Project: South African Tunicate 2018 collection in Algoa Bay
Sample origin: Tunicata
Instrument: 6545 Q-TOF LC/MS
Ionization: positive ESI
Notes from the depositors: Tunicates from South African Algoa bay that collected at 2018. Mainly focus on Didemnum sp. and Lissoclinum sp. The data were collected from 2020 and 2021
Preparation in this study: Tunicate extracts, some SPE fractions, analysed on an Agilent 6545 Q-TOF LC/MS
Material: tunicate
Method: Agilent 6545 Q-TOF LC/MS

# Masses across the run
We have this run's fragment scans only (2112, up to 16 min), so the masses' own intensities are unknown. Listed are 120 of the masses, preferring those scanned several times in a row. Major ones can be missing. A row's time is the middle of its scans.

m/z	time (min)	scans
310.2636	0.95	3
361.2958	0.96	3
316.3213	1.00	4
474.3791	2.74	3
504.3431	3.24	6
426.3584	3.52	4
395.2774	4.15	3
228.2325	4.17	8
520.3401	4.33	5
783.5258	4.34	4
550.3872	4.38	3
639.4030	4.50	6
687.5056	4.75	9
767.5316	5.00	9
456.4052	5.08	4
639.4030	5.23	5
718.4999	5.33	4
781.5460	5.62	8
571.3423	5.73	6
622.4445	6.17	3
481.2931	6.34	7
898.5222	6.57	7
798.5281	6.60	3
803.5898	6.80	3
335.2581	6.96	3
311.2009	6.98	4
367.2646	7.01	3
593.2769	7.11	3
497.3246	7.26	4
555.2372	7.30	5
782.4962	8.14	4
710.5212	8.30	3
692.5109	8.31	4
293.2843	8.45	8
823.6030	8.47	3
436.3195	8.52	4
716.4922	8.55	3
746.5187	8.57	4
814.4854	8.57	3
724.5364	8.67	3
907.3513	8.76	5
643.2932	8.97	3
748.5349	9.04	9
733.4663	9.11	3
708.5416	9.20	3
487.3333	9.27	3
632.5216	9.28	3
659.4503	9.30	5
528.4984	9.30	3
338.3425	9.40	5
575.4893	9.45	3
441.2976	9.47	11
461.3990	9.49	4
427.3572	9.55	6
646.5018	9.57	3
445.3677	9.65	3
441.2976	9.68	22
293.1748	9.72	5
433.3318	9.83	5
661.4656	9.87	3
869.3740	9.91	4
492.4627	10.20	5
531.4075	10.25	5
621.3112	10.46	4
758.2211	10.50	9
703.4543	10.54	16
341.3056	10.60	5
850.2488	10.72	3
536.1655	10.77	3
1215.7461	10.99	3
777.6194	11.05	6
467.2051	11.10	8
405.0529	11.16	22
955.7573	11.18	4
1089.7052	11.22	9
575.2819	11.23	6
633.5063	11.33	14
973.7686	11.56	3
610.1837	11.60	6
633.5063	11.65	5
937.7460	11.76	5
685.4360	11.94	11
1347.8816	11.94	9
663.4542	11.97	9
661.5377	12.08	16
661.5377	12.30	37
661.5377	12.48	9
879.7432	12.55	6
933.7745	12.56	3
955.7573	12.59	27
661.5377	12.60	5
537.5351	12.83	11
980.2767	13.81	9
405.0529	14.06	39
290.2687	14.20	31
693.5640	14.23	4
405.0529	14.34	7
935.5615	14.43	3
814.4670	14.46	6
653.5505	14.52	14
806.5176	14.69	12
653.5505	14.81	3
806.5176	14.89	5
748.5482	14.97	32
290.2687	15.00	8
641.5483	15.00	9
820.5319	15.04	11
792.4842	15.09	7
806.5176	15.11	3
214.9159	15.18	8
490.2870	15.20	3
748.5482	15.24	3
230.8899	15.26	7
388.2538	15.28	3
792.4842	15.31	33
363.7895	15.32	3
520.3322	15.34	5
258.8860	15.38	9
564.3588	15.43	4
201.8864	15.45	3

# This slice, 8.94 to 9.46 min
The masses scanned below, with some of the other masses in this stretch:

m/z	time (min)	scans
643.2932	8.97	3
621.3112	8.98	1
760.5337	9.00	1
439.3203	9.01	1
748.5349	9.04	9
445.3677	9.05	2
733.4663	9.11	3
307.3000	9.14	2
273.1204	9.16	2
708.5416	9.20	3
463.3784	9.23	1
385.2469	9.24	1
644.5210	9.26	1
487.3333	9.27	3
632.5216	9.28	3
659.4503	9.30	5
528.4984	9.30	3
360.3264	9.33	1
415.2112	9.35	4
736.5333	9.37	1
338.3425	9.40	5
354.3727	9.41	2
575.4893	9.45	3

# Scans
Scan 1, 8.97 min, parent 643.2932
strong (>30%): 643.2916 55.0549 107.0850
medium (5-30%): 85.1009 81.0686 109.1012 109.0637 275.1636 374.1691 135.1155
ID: Tentative composition C33H50NaO7P2+. This ion alone may not settle the call.

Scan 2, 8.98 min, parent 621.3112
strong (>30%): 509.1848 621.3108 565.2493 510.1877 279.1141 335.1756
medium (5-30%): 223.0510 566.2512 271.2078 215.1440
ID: Likely formula C33H50O7P2 ([M+H]+, ion C33H51O7P2+). Class: Benzene and substituted derivatives.
Peaks:
  m/z 215.1440 C15H19O+
  m/z 223.0510 C11H12O3P+
  m/z 279.1141 C15H20O3P+
  m/z 509.1848 C25H35O7P2+
  m/z 565.2493 C29H43O7P2+ loss of C4H8
  m/z 621.3108 C33H51O7P2+ precursor
Candidates for C33H50O7P2 [M+H]+, with the chance of each:
  0.12 CC(C)(C)c1ccc(OP2OCC3(CO2)COP(=O)(Oc2ccc(C(C)(C)C)cc2C(C)(C)C)OC3)c(C(C)(C)C)c1
  0.04 CC(C)(C)c1ccc(OP2(=O)CC3(CO2)COP(=O)(Oc2ccc(C(C)(C)C)cc2C(C)(C)C)OC3)c(C(C)(C)C)c1 (in silico)
  0.03 CC(C)(C)c1ccc(OP2OCC3(CO2)COP(Oc2cc(O)c(C(C)(C)C)cc2C(C)(C)C)OC3)c(C(C)(C)C)c1 (in silico)
  0.81 something else

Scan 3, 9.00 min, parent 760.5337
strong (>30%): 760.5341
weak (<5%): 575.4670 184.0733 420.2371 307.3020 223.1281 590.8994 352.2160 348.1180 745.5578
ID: Unassigned.

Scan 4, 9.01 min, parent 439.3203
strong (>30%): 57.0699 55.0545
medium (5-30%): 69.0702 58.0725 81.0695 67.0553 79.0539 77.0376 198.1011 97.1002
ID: Tentative composition C29H43O3+.
Peaks:
  m/z 55.0545 C4H7+
  m/z 57.0699 C4H9+
  m/z 69.0702 C5H9+
  m/z 77.0376 C6H5+
  m/z 79.0539 C6H7+
  m/z 81.0695 C6H9+
  m/z 97.1002 C7H13+

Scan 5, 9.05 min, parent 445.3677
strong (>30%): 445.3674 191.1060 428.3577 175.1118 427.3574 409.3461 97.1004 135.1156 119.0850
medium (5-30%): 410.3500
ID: Composition C29H49O3+; not identified further.
Peaks:
  m/z 97.1004 C7H13+
  m/z 119.0850 C9H11+
  m/z 175.1118 C12H15O+
  m/z 191.1060 C12H15O2+
  m/z 409.3461 C29H45O+ loss of 2 H2O
  m/z 427.3574 C29H47O2+ loss of H2O
  m/z 445.3674 C29H49O3+ precursor

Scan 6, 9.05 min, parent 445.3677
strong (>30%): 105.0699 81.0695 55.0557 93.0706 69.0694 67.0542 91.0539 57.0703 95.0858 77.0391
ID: Composition C29H49O3+; not identified further.
Peaks:
  m/z 57.0703 C4H9+
  m/z 67.0542 C5H7+
  m/z 69.0694 C5H9+
  m/z 77.0391 C6H5+
  m/z 81.0695 C6H9+
  m/z 91.0539 C7H7+
  m/z 93.0706 C7H9+
  m/z 95.0858 C7H11+
  m/z 105.0699 C8H9+

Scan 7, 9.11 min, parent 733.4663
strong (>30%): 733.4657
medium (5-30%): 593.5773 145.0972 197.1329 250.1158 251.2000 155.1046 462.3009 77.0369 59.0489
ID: Fragments with one fitting formula: 145.0972 C6H13N2O2+, 59.0489 C3H7O+.

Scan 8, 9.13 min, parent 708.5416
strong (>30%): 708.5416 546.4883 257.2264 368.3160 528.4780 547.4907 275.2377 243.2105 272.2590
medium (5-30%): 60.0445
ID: Likely formula C41H75NO9 ([M+H-H2O]+, ion C41H74NO8+).
Peaks:
  m/z 60.0445 C2H6NO+
  m/z 243.2105 C18H27+
  m/z 257.2264 C19H29+
  m/z 272.2590 C16H34NO2+
  m/z 275.2377 C19H31O+
  m/z 368.3160 C22H42NO3+
  m/z 528.4780 C35H62NO2+
  m/z 546.4883 C35H64NO3+
  m/z 708.5416 C41H74NO8+ precursor

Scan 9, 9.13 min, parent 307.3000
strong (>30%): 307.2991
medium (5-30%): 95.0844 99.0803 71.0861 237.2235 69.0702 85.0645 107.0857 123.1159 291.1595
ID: Tentative composition C21H39O+.

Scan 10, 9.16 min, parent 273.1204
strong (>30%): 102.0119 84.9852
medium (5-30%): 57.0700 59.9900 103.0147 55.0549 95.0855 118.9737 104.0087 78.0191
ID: Fragments with one fitting formula: 95.0855 C7H11+, 57.0700 C4H9+, 55.0549 C4H7+.

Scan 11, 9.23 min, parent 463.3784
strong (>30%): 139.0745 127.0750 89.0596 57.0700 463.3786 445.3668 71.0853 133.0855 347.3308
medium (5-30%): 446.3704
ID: Likely formula C29H50O4 ([M+H]+, ion C29H51O4+).
Peaks:
  m/z 57.0700 C4H9+
  m/z 71.0853 C5H11+
  m/z 127.0750 C7H11O2+
  m/z 139.0745 C8H11O2+
  m/z 347.3308 C24H43O+
  m/z 445.3668 C29H49O3+ loss of H2O
  m/z 463.3786 C29H51O4+ precursor

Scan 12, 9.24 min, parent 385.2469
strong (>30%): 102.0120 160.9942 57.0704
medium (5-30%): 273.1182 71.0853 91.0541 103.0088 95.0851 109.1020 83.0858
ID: Likely formula C19H36N4S2 ([M+H]+, ion C19H37N4S2+).
Peaks:
  m/z 57.0704 C4H9+
  m/z 71.0853 C5H11+
  m/z 83.0858 C6H11+
  m/z 91.0541 C7H7+
  m/z 95.0851 C7H11+
  m/z 109.1020 C8H13+
Candidates for C19H36N4S2 [M+H]+, with the chance of each:
  0.27 4,6-bis(octylsulfanyl)-1,3,5-triazin-2-amine, CCCCCCCCSc1nc(N)nc(SCCCCCCCC)n1
  0.15 6-(dioctylamino)-1H-1,3,5-triazine-2,4-dithione, CCCCCCCCN(CCCCCCCC)c1nc(=S)[nH]c(=S)[nH]1
  0.58 something else

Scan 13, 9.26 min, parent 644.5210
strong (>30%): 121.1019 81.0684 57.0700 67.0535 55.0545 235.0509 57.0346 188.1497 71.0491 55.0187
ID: Fragments with one fitting formula: 121.1019 C9H13+, 67.0535 C5H7+, 57.0700 C4H9+, 55.0545 C4H7+, 55.0187 C3H3O+.

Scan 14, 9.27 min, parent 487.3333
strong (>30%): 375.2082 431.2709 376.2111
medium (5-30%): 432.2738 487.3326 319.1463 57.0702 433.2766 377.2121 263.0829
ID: Likely formula C30H47O3P ([M+H]+, ion C30H48O3P+). Class: Benzene and substituted derivatives.
Peaks:
  m/z 57.0702 C4H9+
  m/z 263.0829 C14H16O3P+
  m/z 319.1463 C18H24O3P+
  m/z 375.2082 C22H32O3P+
  m/z 431.2709 C26H40O3P+ loss of C4H8
  m/z 487.3326 C30H48O3P+ precursor
Candidates for C30H47O3P [M+H]+, with the chance of each:
  0.13 CCP(=O)(Oc1ccc(C(C)(C)C)cc1C(C)(C)C)Oc1ccc(C(C)(C)C)cc1C(C)(C)C (in silico)
  0.06 bis(2,4-ditert-butylphenyl) ethyl phosphite, CCOP(Oc1ccc(C(C)(C)C)cc1C(C)(C)C)Oc1ccc(C(C)(C)C)cc1C(C)(C)C
  0.04 bis(2,4-ditert-butyl-6-methylphenyl) hydrogen phosphite, Cc1cc(C(C)(C)C)cc(C(C)(C)C)c1OP(O)Oc1c(C)cc(C(C)(C)C)cc1C(C)(C)C
  0.77 something else

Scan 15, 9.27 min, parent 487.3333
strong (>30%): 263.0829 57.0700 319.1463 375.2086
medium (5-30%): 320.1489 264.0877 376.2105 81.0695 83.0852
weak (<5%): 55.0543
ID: Likely formula C30H47O3P ([M+H]+, ion C30H48O3P+).
Peaks:
  m/z 55.0543 C4H7+
  m/z 57.0700 C4H9+
  m/z 81.0695 C6H9+
  m/z 83.0852 C6H11+
  m/z 263.0829 C14H16O3P+
  m/z 319.1463 C18H24O3P+
  m/z 375.2086 C22H32O3P+

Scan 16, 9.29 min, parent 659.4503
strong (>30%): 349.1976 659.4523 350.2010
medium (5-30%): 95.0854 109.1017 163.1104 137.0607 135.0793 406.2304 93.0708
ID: Fragments with one fitting formula: 109.1017 C8H13+, 95.0854 C7H11+.

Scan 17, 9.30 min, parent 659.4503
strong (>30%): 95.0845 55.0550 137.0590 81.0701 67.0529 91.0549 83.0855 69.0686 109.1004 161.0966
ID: Fragments with one fitting formula: 109.1004 C8H13+, 91.0549 C7H7+, 83.0855 C6H11+, 81.0701 C6H9+, 55.0550 C4H7+. Possible markers: 91.0549 (benzyl or tropylium).

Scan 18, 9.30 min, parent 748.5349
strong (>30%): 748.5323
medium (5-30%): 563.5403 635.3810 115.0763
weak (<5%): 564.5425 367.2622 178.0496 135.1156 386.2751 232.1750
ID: Tentative composition C41H75NNaO9+. A better scan would help confirm this.

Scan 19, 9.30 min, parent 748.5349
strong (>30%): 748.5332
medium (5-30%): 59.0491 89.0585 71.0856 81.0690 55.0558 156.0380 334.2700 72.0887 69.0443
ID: A weak lead: HexCer 35:3;O3, C41H75NO9, [M+Na]+. A better scan would help confirm this.
Peaks:
  m/z 59.0491 C3H7O+
  m/z 71.0856 C5H11+
  m/z 81.0690 C6H9+
  m/z 334.2700 C19H37NNaO2+
  m/z 748.5332 C41H75NNaO9+ precursor

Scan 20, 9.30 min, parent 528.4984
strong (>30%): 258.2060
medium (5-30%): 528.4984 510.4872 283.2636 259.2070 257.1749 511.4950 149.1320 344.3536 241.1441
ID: Tentative composition C32H66NO4+. Class: Fatty Acyls.
Peaks:
  m/z 149.1320 C11H17+
  m/z 257.1749 C14H25O4+
  m/z 258.2060 C14H28NO3+
  m/z 283.2636 C18H35O2+
  m/z 344.3536 C21H46NO2+
  m/z 510.4872 C32H64NO3+ loss of H2O
  m/z 528.4984 C32H66NO4+ precursor

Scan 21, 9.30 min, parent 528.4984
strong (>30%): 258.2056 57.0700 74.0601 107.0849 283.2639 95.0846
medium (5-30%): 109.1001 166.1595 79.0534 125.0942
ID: Tentative composition C32H66NO4+. A better scan would help confirm this.
Peaks:
  m/z 57.0700 C4H9+
  m/z 79.0534 C6H7+
  m/z 95.0846 C7H11+
  m/z 107.0849 C8H11+
  m/z 166.1595 C11H20N+
  m/z 258.2056 C14H28NO3+
  m/z 283.2639 C18H35O2+

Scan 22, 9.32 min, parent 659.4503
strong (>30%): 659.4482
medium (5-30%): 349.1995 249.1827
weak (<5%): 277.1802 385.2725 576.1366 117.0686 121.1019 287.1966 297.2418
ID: Fragments with one fitting formula: 121.1019 C9H13+.

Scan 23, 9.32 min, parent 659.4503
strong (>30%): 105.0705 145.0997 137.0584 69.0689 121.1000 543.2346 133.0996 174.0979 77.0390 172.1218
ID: Tentative composition C39H63O8+.

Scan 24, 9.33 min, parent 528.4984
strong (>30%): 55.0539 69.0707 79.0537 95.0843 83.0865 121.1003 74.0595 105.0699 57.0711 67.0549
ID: Tentative composition C32H66NO4+. A better scan would help confirm this.

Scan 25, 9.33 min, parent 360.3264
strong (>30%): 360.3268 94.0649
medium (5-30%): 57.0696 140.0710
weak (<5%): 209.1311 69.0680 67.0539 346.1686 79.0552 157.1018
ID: Likely formula C24H41NO ([M+H]+, ion C24H42NO+).
Peaks:
  m/z 57.0696 C4H9+
  m/z 67.0539 C5H7+
  m/z 94.0649 C6H8N+
  m/z 157.1018 C12H13+
  m/z 360.3268 C24H42NO+ precursor
Candidates for C24H41NO [M+H]+, with the chance of each:
  0.29 N-phenyloctadecanamide, CCCCCCCCCCCCCCCCCC(=O)Nc1ccccc1
  0.15 N-(4-ethylphenyl)hexadecanamide, CCCCCCCCCCCCCCCC(=O)Nc1ccc(CC)cc1
  0.56 something else

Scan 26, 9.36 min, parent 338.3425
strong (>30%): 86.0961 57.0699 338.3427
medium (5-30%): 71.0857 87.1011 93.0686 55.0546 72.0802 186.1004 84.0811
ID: Tentative composition C22H44NO+.
Peaks:
  m/z 55.0546 C4H7+
  m/z 57.0699 C4H9+
  m/z 71.0857 C5H11+
  m/z 72.0802 C4H10N+
  m/z 84.0811 C5H10N+
  m/z 86.0961 C5H12N+
  m/z 338.3427 C22H44NO+ precursor

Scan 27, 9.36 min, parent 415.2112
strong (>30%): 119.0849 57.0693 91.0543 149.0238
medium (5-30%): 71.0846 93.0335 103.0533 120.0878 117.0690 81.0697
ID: Composition C24H31O6+; not identified further. A better scan would help confirm this.
Peaks:
  m/z 57.0693 C4H9+
  m/z 71.0846 C5H11+
  m/z 81.0697 C6H9+
  m/z 91.0543 C7H7+
  m/z 93.0335 C6H5O+
  m/z 103.0533 C8H7+
  m/z 117.0690 C9H9+
  m/z 119.0849 C9H11+
  m/z 149.0238 C8H5O3+

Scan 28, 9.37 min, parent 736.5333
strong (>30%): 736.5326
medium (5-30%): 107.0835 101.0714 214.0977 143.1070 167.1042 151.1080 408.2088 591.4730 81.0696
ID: Fragments with one fitting formula: 143.1070 C8H15O2+, 101.0714 C4H9N2O+, 81.0696 C6H9+.

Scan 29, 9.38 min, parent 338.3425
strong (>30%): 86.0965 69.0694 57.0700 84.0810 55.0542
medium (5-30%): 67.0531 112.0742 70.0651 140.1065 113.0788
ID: Likely formula C22H43NO ([M+H]+, ion C22H44NO+).
Peaks:
  m/z 55.0542 C4H7+
  m/z 57.0700 C4H9+
  m/z 69.0694 C5H9+
  m/z 70.0651 C4H8N+
  m/z 84.0810 C5H10N+
  m/z 86.0965 C5H12N+
  m/z 140.1065 C8H14NO+

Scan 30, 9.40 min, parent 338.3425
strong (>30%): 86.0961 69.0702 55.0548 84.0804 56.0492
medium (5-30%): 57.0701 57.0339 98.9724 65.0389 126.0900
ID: Likely formula C22H43NO ([M+H]+, ion C22H44NO+).
Peaks:
  m/z 55.0548 C4H7+
  m/z 56.0492 C3H6N+
  m/z 57.0339 C3H5O+
  m/z 57.0701 C4H9+
  m/z 65.0389 C5H5+
  m/z 69.0702 C5H9+
  m/z 84.0804 C5H10N+
  m/z 86.0961 C5H12N+

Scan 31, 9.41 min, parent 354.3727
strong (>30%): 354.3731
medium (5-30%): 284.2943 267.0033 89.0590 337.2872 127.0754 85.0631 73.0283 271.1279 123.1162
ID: Tentative composition C23H48NO+.

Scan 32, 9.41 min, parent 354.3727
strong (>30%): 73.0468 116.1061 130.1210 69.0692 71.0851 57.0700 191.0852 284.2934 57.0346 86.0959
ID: Likely formula C23H47NO ([M+H]+, ion C23H48NO+).

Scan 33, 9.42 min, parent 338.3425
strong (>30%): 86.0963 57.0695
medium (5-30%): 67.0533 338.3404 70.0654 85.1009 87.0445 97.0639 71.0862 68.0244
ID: Tentative composition C22H44NO+.
Peaks:
  m/z 57.0695 C4H9+
  m/z 67.0533 C5H7+
  m/z 70.0654 C4H8N+
  m/z 71.0862 C5H11+
  m/z 85.1009 C6H13+
  m/z 86.0963 C5H12N+
  m/z 97.0639 C6H9O+
  m/z 338.3404 C22H44NO+ precursor

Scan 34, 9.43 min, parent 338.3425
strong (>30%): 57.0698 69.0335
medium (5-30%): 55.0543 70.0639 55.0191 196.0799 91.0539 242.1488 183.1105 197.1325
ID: Tentative composition C22H44NO+.
Peaks:
  m/z 55.0543 C4H7+
  m/z 57.0698 C4H9+
  m/z 69.0335 C4H5O+
  m/z 91.0539 C7H7+

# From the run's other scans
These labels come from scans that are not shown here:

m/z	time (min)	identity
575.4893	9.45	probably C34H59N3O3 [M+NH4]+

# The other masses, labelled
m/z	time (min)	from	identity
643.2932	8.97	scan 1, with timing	probably [M+Na]+ of the molecule that gives 621.3112 (C33H50O7P2)
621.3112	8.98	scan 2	probably C33H50O7P2 [M+H]+
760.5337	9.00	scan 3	unknown
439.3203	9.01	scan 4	tentatively C29H43O3+
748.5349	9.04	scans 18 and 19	tentatively HexCer 35:3;O3, C41H75NO9 [M+Na]+
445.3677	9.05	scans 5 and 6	C29H49O3+
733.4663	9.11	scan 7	unknown
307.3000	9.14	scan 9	tentatively C21H39O+
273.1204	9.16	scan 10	unknown
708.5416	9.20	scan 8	probably C41H75NO9 [M+H-H2O]+
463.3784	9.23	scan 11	probably C29H50O4 [M+H]+
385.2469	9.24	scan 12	probably C19H36N4S2 [M+H]+
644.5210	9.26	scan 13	unknown
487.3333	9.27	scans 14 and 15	probably C30H47O3P [M+H]+
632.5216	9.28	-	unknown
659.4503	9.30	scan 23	tentatively C39H63O8+
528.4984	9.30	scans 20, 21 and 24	tentatively C32H66NO4+
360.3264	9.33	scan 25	probably C24H41NO [M+H]+
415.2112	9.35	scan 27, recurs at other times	probably C24H31O6+ (perhaps background, or a peak's tail)
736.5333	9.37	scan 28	unknown
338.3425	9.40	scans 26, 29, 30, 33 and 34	probably C22H43NO [M+H]+
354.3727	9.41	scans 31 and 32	probably C23H47NO [M+H]+

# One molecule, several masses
- At 8.98 min, 2 masses probably come from one molecule, C33H50O7P2: 621.3112 [M+H]+ and 643.2932 [M+Na]+.